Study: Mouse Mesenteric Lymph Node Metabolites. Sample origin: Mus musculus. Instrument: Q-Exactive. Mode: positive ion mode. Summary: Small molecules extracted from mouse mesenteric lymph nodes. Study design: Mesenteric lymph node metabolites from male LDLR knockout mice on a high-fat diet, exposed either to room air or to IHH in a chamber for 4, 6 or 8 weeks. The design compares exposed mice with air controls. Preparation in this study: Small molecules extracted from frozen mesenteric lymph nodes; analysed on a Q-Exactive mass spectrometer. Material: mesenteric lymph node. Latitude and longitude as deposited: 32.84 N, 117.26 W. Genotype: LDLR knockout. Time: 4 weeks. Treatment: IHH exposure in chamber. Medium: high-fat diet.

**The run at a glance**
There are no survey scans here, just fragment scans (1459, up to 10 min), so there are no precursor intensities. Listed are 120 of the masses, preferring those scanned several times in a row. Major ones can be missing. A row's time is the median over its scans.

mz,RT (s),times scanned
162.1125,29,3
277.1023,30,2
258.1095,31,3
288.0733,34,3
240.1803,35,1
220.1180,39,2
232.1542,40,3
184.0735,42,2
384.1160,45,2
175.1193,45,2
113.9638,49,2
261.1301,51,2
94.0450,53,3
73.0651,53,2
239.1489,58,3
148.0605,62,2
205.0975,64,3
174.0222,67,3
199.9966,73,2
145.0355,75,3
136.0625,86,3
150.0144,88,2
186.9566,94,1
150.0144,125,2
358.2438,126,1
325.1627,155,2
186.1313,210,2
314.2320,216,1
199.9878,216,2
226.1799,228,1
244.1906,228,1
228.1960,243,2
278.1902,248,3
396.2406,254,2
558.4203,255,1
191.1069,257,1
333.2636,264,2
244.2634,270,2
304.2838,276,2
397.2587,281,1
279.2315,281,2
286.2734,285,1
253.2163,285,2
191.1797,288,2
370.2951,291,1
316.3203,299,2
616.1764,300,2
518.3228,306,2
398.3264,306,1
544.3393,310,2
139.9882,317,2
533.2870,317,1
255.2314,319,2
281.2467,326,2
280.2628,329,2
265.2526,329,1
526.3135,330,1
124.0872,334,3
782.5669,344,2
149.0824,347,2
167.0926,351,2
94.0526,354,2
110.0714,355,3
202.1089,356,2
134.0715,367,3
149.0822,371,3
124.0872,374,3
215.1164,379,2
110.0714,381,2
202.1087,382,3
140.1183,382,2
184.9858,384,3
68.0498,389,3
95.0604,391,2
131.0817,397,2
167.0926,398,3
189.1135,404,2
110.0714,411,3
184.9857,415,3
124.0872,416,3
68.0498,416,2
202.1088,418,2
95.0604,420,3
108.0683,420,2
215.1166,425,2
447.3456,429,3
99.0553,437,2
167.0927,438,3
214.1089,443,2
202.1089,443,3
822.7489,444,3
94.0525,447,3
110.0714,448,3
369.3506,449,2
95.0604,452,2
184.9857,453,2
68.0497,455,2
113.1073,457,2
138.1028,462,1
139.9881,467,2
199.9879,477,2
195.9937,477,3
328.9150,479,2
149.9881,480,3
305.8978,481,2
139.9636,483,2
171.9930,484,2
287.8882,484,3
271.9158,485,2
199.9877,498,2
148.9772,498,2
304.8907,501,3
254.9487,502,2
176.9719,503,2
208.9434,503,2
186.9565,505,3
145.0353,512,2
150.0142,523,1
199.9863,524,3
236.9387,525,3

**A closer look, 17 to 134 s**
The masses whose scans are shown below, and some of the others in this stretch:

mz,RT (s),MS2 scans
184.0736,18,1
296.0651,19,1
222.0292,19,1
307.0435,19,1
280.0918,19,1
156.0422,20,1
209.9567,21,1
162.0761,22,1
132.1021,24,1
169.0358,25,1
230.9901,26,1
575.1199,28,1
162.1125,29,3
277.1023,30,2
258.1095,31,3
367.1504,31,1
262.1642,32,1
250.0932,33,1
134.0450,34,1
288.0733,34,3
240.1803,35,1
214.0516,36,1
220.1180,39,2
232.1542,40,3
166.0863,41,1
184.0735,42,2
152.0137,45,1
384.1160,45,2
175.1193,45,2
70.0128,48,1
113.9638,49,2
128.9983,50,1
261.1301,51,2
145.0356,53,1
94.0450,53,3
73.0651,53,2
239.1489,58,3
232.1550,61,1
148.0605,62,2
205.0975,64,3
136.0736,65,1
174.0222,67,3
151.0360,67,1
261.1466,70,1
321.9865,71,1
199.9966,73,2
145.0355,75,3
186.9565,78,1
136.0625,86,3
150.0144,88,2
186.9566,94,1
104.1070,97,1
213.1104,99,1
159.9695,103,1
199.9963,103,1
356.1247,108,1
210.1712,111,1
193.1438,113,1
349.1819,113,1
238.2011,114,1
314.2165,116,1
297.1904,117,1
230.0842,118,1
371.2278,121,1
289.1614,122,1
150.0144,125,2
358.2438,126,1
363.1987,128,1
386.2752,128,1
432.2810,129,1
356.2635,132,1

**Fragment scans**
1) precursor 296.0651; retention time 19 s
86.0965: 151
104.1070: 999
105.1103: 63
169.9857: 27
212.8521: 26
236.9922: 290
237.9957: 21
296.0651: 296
Best structure, with high confidence: Glycero-3-phosphocholine, C[N+](C)(C)CCOP(=O)([O-])OCC(O)CO (C8H20NO6P, [M+K]+). Confidence 0.95.
Structure candidates for C8H20NO6P [M+K]+, most likely first: Glycero-3-phosphocholine, C[N+](C)(C)CCOP(=O)([O-])OCC(O)CO: 0.95 | not listed: 0.05
Fragment ions: 86.0965 = C5H12N+ | 104.1070 = C5H14NO+ choline | 236.9922 = C5H11KO6P+ (*CCOP(=O)([O-])OCC(O)CO) | 296.0651 = C8H20KNO6P+ (precursor)

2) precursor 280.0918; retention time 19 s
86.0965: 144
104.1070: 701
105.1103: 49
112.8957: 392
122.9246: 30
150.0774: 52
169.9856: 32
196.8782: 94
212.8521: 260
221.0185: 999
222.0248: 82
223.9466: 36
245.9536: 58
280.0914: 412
Comes out with scan 1, and the two masses fit one molecule, C8H20NO6P, as [M+K]+ there and [M+Na]+ here. Best structure, with high confidence: Glycero-3-phosphocholine, C[N+](C)(C)CCOP(=O)([O-])OCC(O)CO (C8H20NO6P, [M+Na]+). Confidence 0.91. Likely class: Glycerophospholipids. A better scan would help confirm this.
Structure candidates for C8H20NO6P [M+Na]+, most likely first: Glycero-3-phosphocholine, C[N+](C)(C)CCOP(=O)([O-])OCC(O)CO: 0.91 | not listed: 0.09
Fragment ions: 86.0965 = C5H12N+ | 104.1070 = C5H14NO+ choline | 221.0185 = C5H11NaO6P+ (*CCOP(=O)([O-])OCC(O)CO) | 280.0914 = C8H20NNaO6P+ (precursor)

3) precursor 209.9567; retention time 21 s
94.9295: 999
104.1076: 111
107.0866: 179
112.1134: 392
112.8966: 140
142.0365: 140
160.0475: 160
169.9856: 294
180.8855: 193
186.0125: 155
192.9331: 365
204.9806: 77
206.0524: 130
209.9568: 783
Unassigned.

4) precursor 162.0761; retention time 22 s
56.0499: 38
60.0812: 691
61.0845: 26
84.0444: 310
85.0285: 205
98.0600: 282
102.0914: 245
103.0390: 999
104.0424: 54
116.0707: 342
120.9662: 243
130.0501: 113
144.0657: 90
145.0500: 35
Tentatively Glutamic acid gamma methyl ester, COC(=O)CCC(N)C(=O)O (C6H11NO4, [M+H]+). Confidence 0.66.
Structure candidates for C6H11NO4 [M+H]+, most likely first: Glutamic acid gamma methyl ester, COC(=O)CCC(N)C(=O)O: 0.66 | methyl glutamate, COC(=O)C(N)CCC(=O)O: 0.03 | not listed: 0.31
Fragment ions: 60.0812 = C3H10N+ | 84.0444 = C4H6NO+ (C2H6O3 lost) | 85.0285 = C4H5O2+ (C2H7NO2 lost) | 98.0600 = C5H8NO+ (CH2O2 + H2O lost) | 103.0390 = C4H7O3+ (C2H5NO lost) | 116.0707 = C5H10NO2+ (CH2O2 lost) | 130.0501 = C5H8NO3+ (CH4O lost) | 144.0657 = C6H10NO3+ (H2O lost)

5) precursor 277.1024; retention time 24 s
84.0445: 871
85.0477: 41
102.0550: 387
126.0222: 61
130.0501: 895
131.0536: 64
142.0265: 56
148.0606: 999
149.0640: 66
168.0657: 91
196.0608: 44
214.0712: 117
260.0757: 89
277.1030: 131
[M+H]+ of .gamma.-Glutamyl-L-glutamic Acid (C10H16N2O7); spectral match. NC(CCC(=O)NC(CCC(=O)O)C(=O)O)C(=O)O.
Fragment ions: 84.0445 = C4H6NO+ | 102.0550 = C4H8NO2+ (*CCC(N)C(=O)O) | 130.0501 = C5H8NO3+ (*C(=O)CCC(N)C(=O)O) | 148.0606 = C5H10NO4+ (*NC(CCC(=O)O)C(=O)O) | 168.0657 = C8H10NO3+ | 196.0608 = C9H10NO4+ | 214.0712 = C9H12NO5+ (CH5NO2 lost) | 260.0757 = C10H14NO7+ (NH3 lost) | 277.1030 = C10H17N2O7+ (precursor)

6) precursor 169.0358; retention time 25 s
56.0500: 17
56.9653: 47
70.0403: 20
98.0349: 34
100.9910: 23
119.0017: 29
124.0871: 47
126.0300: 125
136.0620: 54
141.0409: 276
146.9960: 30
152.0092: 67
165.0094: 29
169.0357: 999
[M+H]+ of C5H4N4O3, probably Uric acid, O=c1[nH]c(=O)c2[nH]c(O)nc2[nH]1. Confidence 0.82.
Structure candidates for C5H4N4O3 [M+H]+, most likely first: Uric acid, O=c1[nH]c(=O)c2[nH]c(O)nc2[nH]1: 0.82 | not listed: 0.18
Fragment ions: 98.0349 = C3H4N3O+ (C2HNO2 lost) | 126.0300 = C4H4N3O2+ (HNCO lost) | 141.0409 = C4H5N4O2+ (CO lost) | 169.0357 = C5H5N4O3+ (precursor)

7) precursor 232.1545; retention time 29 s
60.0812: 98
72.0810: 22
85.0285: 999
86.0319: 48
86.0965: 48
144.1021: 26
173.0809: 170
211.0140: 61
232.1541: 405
[M+H]+ of CAR 4:0, C11H21NO4; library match, given at the level the spectrum supports.
Fragment ions: 60.0812 = C3H10N+ | 85.0285 = C4H5O2+ | 144.1021 = C7H14NO2+ (C4H8O2 lost) | 173.0809 = C8H13O4+ (C3H9N lost) | 232.1541 = C11H22NO4+ (precursor)

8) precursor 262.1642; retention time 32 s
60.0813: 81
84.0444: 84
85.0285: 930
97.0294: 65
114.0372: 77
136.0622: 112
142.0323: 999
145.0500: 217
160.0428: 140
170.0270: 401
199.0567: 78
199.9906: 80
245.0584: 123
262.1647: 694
Level 3: CAR 5:0;O | C12H23NO5 | [M+H]+.
Fragment ions: 60.0813 = C3H10N+ | 84.0444 = C4H6NO+ | 85.0285 = C4H5O2+ | 97.0294 = C5H5O2+ | 145.0500 = C6H9O4+ | 262.1647 = C12H24NO5+ (precursor)

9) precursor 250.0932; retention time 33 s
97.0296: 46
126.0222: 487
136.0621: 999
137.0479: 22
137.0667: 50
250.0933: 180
Ion formula C10H12N5O3+; adduct and structure open. Confidence 1.00.
Fragment ions: 97.0296 = C5H5O2+ | 136.0621 = C5H6N5+ | 250.0933 = C10H12N5O3+ (precursor)

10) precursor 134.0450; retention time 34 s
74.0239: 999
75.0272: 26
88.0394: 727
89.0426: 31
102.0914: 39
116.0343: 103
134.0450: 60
Best structure, with high confidence: Aspartic acid, NC(CC(=O)O)C(=O)O (C4H7NO4, [M+H]+). Confidence 0.97. Likely class: Carboxylic acids and derivatives.
Structure candidates for C4H7NO4 [M+H]+, most likely first: Aspartic acid, NC(CC(=O)O)C(=O)O: 0.97 | not listed: 0.03
Fragment ions: 74.0239 = C2H4NO2+ (C2H4O2 lost) | 88.0394 = C3H6NO2+ (CH2O2 lost) | 116.0343 = C4H6NO3+ (H2O lost) | 134.0450 = C4H8NO4+ (precursor)

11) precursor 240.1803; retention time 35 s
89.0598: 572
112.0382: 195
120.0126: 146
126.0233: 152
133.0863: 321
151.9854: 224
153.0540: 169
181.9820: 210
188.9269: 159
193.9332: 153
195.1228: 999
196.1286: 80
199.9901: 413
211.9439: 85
Ion formula C10H26NO5+; adduct and structure open. A better scan would help confirm this.

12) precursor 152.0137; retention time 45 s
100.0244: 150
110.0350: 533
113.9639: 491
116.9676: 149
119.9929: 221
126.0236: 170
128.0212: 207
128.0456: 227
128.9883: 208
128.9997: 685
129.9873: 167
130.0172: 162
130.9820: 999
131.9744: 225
Not annotated.

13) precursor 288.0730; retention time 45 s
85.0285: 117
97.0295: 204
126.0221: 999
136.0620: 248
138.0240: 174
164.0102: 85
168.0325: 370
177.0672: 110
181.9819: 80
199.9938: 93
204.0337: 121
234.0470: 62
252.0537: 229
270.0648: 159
Ion C8H18NO8S+, likely [M+H]+ of C8H17NO8S; structure open. Confidence 0.94.
Structure candidates for C8H17NO8S [M+H]+, most likely first: O=C(CNCCS(=O)(=O)O)C(O)C(O)C(O)CO: 0.24 | O=CC(NCCS(=O)(=O)O)C(O)C(O)C(O)CO (in silico): 0.12 | not listed: 0.64
Fragment ions: 85.0285 = C4H5O2+ | 97.0295 = C5H5O2+ | 126.0221 = C2H8NO3S+ | 168.0325 = C4H10NO4S+ | 204.0337 = C7H10NO4S+ | 252.0537 = C8H14NO6S+ (2 H2O lost) | 270.0648 = C8H16NO7S+ (H2O lost)

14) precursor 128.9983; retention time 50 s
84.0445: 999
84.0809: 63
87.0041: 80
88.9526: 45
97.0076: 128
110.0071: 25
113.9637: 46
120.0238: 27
No confident match or formula.

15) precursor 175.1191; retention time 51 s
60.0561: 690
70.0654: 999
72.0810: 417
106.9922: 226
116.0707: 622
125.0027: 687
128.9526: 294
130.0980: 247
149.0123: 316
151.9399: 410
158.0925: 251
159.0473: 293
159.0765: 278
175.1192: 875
Ion formula C6H15N4O2+; adduct and structure open. May be an in-source fragment.

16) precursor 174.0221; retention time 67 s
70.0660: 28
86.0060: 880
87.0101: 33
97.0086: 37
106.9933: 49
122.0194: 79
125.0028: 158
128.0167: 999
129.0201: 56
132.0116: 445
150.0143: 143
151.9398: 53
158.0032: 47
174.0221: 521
Ion C6H8NO3S+, likely [M+H]+ of C6H7NO3S; structure open. Confidence 0.92.
Structure candidates for C6H7NO3S [M+H]+, most likely first: CC(=O)C1=NC(C(=O)O)CS1 (in silico): 0.17 | 7-oxo-4-thia-1-azabicyclo[3.2.0]heptane-2-carboxylic acid, O=C(O)C1CSC2CC(=O)N21: 0.11 | 7-oxo-4-thia-1-azabicyclo[3.2.0]heptane-3-carboxylic acid, O=C(O)C1CN2C(=O)CC2S1: 0.04 | not listed: 0.68
Fragment ions: 86.0060 = C3H4NS+ (C3H4O3 lost) | 128.0167 = C5H6NOS+ (CH2O2 lost) | 132.0116 = C4H6NO2S+ (C2H2O lost) | 174.0221 = C6H8NO3S+ (precursor)

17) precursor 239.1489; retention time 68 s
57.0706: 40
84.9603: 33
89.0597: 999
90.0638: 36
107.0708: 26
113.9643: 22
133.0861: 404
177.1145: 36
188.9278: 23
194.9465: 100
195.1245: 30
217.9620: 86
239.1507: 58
Ion formula C10H23O6+; adduct and structure open. Confidence 1.00. Likely class: Organooxygen compounds. May be an in-source fragment.
Fragment ions: 89.0597 = C4H9O2+ | 133.0861 = C6H13O3+ | 239.1507 = C10H23O6+ (precursor)

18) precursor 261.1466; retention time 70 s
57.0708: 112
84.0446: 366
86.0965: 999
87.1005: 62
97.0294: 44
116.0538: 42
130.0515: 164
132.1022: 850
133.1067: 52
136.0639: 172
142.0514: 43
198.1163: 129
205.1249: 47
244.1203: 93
Tentatively gamma-Glutamylleucine, CC(C)CC(NC(=O)CCC(N)C(=O)O)C(=O)O or a related isomer (C11H20N2O5, [M+H]+). Confidence 0.56. Likely class: Carboxylic acids and derivatives.
Fragment ions: 57.0708 = C4H9+ | 84.0446 = C4H6NO+ | 86.0965 = C5H12N+ | 97.0294 = C5H5O2+ | 130.0515 = C8H6N2+• | 132.1022 = C6H14NO2+ | 136.0639 = C7H8N2O+•

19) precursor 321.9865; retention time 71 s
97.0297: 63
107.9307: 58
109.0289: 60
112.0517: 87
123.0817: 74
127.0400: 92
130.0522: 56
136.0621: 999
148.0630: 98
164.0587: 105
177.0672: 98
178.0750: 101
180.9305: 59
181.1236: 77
Fragments with one fitting formula: 127.0400 C6H7O3+, 109.0289 C6H5O2+.

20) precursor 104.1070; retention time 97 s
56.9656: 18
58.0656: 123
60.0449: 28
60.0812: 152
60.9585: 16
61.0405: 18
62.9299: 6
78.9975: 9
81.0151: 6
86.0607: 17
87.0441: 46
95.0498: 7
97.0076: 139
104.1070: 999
[M]+ of C5H14NO, probably Choline, C[N+](C)(C)CCO. Confidence 0.87. Likely class: Organonitrogen compounds. A better scan would help confirm this.
Structure candidates for C5H14NO [M]+, most likely first: Choline, C[N+](C)(C)CCO: 0.87 | not listed: 0.13
Fragment ions: 58.0656 = C3H8N+ dimethyliminium | 60.0449 = C2H6NO+ (C3H8 lost) | 60.0812 = C3H10N+ protonated trimethylamine | 104.1070 = C5H14NO+ (precursor)

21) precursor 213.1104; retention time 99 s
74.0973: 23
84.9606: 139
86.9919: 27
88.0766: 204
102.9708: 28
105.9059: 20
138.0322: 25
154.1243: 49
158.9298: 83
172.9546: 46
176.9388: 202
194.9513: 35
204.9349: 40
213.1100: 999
Fragments with one fitting formula: 88.0766 C4H10NO+, 74.0973 C4H12N+.

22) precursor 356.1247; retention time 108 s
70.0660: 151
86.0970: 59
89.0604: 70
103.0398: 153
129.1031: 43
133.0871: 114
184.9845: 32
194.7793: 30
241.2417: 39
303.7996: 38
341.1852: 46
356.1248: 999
Fragments with one fitting formula: 129.1031 C6H13N2O+, 103.0398 C4H7O3+, 89.0604 C4H9O2+, 86.0970 C5H12N+, 70.0660 C4H8N+. Commonly read as 89.0604 (polyethylene glycol unit), 86.0970 (leucine or isoleucine immonium), 70.0660 (proline immonium), though other structures fit. Ranked ion formulas (unconfirmed): C18H18N3O5+, score 0.39.

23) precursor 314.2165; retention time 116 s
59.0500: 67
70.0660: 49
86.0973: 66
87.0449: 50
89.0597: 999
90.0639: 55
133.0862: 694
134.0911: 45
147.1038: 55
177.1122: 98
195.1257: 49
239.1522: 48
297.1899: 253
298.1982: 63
Ion C13H32NO7+, likely [M+NH4]+ of C13H28O7; structure open. Confidence 0.99. Likely class: Organooxygen compounds.
Fragment ions: 59.0500 = C3H7O+ | 87.0449 = C4H7O2+ | 89.0597 = C4H9O2+ | 133.0862 = C6H13O3+ | 297.1899 = C13H29O7+ (NH3 lost)

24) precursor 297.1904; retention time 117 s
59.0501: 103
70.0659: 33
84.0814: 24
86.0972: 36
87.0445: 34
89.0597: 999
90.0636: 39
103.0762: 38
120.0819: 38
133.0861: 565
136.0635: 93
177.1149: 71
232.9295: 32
Appears at about the same time as scan 23, and together they fit one molecule, C13H28O7, as [M+NH4]+ there and [M+H]+ here. The ion is then C13H29O7+.
Structure candidates for C13H28O7 [M+H]+, most likely first: hexaethylene glycol monomethyl ether, COCCOCCOCCOCCOCCOCCO: 0.19 | CC(CO)OCCOCCOCCOCCOCCO (in silico): 0.11 | OCCCOCCOCCOCCOCCOCCO: 0.10 | CC(O)COCCOCCOCCOCCOCCO: 0.09 | not listed: 0.51
Fragment ions: 59.0501 = C3H7O+ | 89.0597 = C4H9O2+ | 133.0861 = C6H13O3+

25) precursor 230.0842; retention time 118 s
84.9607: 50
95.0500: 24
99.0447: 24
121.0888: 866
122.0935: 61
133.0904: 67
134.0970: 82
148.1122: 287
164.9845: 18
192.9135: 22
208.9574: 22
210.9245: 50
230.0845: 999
Ion C10H16NO3S+, likely [M+H]+ of C10H15NO3S; structure open. Confidence 0.99.
Structure candidates for C10H15NO3S [M+H]+, most likely first: Cc1cccc(C)c1NCCS(=O)(=O)O (in silico): 0.10 | Cc1ccc(N(C)CCS(=O)(=O)O)cc1 (in silico): 0.06 | Cc1cccc(NCCS(=O)(=O)O)c1C (in silico): 0.03 | not listed: 0.81
Fragment ions: 121.0888 = C8H11N+• | 134.0970 = C9H12N+ (CH4O3S lost) | 148.1122 = C10H14N+ (H2O3S lost) | 230.0845 = C10H16NO3S+ (precursor)

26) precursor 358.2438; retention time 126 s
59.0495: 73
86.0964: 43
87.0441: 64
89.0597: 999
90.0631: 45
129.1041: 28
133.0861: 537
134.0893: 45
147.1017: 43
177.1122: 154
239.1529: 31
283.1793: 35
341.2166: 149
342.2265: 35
Ion C15H36NO8+, likely [M+NH4]+ of C15H32O8; structure open. Confidence 0.99.
Fragment ions: 59.0495 = C3H7O+ | 87.0441 = C4H7O2+ | 89.0597 = C4H9O2+ | 133.0861 = C6H13O3+ | 147.1017 = C7H15O3+ | 177.1122 = C8H17O4+ | 341.2166 = C15H33O8+ (NH3 lost)

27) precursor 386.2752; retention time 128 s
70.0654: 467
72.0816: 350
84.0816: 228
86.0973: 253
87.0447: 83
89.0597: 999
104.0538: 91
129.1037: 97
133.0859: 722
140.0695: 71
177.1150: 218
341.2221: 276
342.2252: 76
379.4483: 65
Fragments with one fitting formula: 89.0597 C4H9O2+, 87.0447 C4H7O2+, 86.0973 C5H12N+, 84.0816 C5H10N+, 72.0816 C4H10N+, 70.0654 C4H8N+. Commonly read as 89.0597 (polyethylene glycol unit), 86.0973 (leucine or isoleucine immonium), 84.0816 (lysine or pipecolate immonium), though other structures fit.

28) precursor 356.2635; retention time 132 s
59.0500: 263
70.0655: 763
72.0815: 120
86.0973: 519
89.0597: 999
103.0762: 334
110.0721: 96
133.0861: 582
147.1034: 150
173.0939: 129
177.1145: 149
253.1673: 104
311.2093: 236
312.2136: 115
Ion formula probably C16H38NO7+. Confidence 0.70. Likely class: Organooxygen compounds.
Fragment ions: 59.0500 = C3H7O+ | 89.0597 = C4H9O2+ | 103.0762 = C5H11O2+ | 133.0861 = C6H13O3+ | 177.1145 = C11H15NO+•

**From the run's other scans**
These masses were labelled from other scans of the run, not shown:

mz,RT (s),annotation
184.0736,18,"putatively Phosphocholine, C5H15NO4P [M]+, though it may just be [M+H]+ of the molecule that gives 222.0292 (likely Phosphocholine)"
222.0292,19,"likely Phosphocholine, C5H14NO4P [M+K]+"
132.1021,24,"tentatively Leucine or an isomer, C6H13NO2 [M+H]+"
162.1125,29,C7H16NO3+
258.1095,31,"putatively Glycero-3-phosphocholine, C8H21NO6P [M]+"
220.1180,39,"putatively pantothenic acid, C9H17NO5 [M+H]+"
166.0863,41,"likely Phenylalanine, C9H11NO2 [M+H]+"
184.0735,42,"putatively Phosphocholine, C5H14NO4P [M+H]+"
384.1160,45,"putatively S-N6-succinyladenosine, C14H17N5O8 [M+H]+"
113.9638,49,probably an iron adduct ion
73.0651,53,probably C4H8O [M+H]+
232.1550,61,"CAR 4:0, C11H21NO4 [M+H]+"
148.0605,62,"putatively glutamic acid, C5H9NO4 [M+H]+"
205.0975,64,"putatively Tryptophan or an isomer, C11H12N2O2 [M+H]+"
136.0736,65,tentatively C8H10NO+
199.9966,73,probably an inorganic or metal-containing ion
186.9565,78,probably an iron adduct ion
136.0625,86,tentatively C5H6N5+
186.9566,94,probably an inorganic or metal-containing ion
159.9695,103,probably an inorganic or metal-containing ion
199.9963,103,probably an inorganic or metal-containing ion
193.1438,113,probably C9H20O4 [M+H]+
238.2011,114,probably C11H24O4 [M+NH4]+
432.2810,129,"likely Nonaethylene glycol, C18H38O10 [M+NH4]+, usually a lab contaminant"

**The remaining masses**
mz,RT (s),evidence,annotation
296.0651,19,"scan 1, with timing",probably [M+K]+ of the molecule that gives 280.0918 (likely Glycero-3-phosphocholine)
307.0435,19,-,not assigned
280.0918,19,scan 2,"likely Glycero-3-phosphocholine, C8H20NO6P [M+Na]+"
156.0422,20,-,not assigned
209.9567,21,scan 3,not assigned
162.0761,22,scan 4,"tentatively Glutamic acid gamma methyl ester, C6H11NO4 [M+H]+"
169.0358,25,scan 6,"likely Uric acid, C5H4N4O3 [M+H]+"
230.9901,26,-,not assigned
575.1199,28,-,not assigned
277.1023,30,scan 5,"putatively .gamma.-Glutamyl-L-glutamic Acid, C10H16N2O7 [M+H]+"
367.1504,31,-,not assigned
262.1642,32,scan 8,"CAR 5:0;O, C12H23NO5 [M+H]+"
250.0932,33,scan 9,C10H12N5O3+
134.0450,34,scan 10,"Aspartic acid, C4H7NO4 [M+H]+"
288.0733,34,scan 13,probably C8H17NO8S [M+H]+
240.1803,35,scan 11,probably C10H26NO5+
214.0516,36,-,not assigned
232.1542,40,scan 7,"putatively CAR 4:0, C11H21NO4 [M+H]+"
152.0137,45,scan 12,not assigned
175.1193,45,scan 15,probably C6H15N4O2+
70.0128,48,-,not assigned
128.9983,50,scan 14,not assigned
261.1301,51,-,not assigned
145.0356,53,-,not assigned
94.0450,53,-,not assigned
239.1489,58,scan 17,C10H23O6+
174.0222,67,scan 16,probably C6H7NO3S [M+H]+
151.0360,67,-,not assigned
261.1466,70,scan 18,"tentatively gamma-Glutamylleucine or an isomer, C11H20N2O5 [M+H]+"
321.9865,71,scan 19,not assigned
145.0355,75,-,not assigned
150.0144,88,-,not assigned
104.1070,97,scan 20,"likely Choline, C5H14NO [M]+"
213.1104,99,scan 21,not assigned
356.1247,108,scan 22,not assigned
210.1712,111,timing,probably [M+NH4]+ of the molecule that gives 193.1438 (C9H20O4)
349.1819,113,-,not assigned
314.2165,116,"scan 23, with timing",probably [M+NH4]+ of the molecule that gives 297.1904 (C13H28O7)
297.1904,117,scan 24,probably C13H28O7 [M+H]+
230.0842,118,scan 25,probably C10H15NO3S [M+H]+
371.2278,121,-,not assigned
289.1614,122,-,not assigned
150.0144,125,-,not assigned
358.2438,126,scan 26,probably C15H32O8 [M+NH4]+
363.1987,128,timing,probably [M+Na]+ of the molecule that gives 358.2438 (C15H32O8)
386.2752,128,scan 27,not assigned
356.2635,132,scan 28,tentatively C16H38NO7+

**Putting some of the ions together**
- At 19 s, 2 masses probably come from one molecule, likely Glycero-3-phosphocholine (C8H20NO6P): 280.0918 [M+Na]+ and 296.0651 [M+K]+.
- At 113 s, 2 masses probably come from one molecule, C9H20O4: 193.1438 [M+H]+ and 210.1712 [M+NH4]+.
- At 117 s, 2 masses probably come from one molecule, C13H28O7: 297.1904 [M+H]+ and 314.2165 [M+NH4]+.
- At 126 s, 2 masses probably come from one molecule, C15H32O8: 358.2438 [M+NH4]+ and 363.1987 [M+Na]+.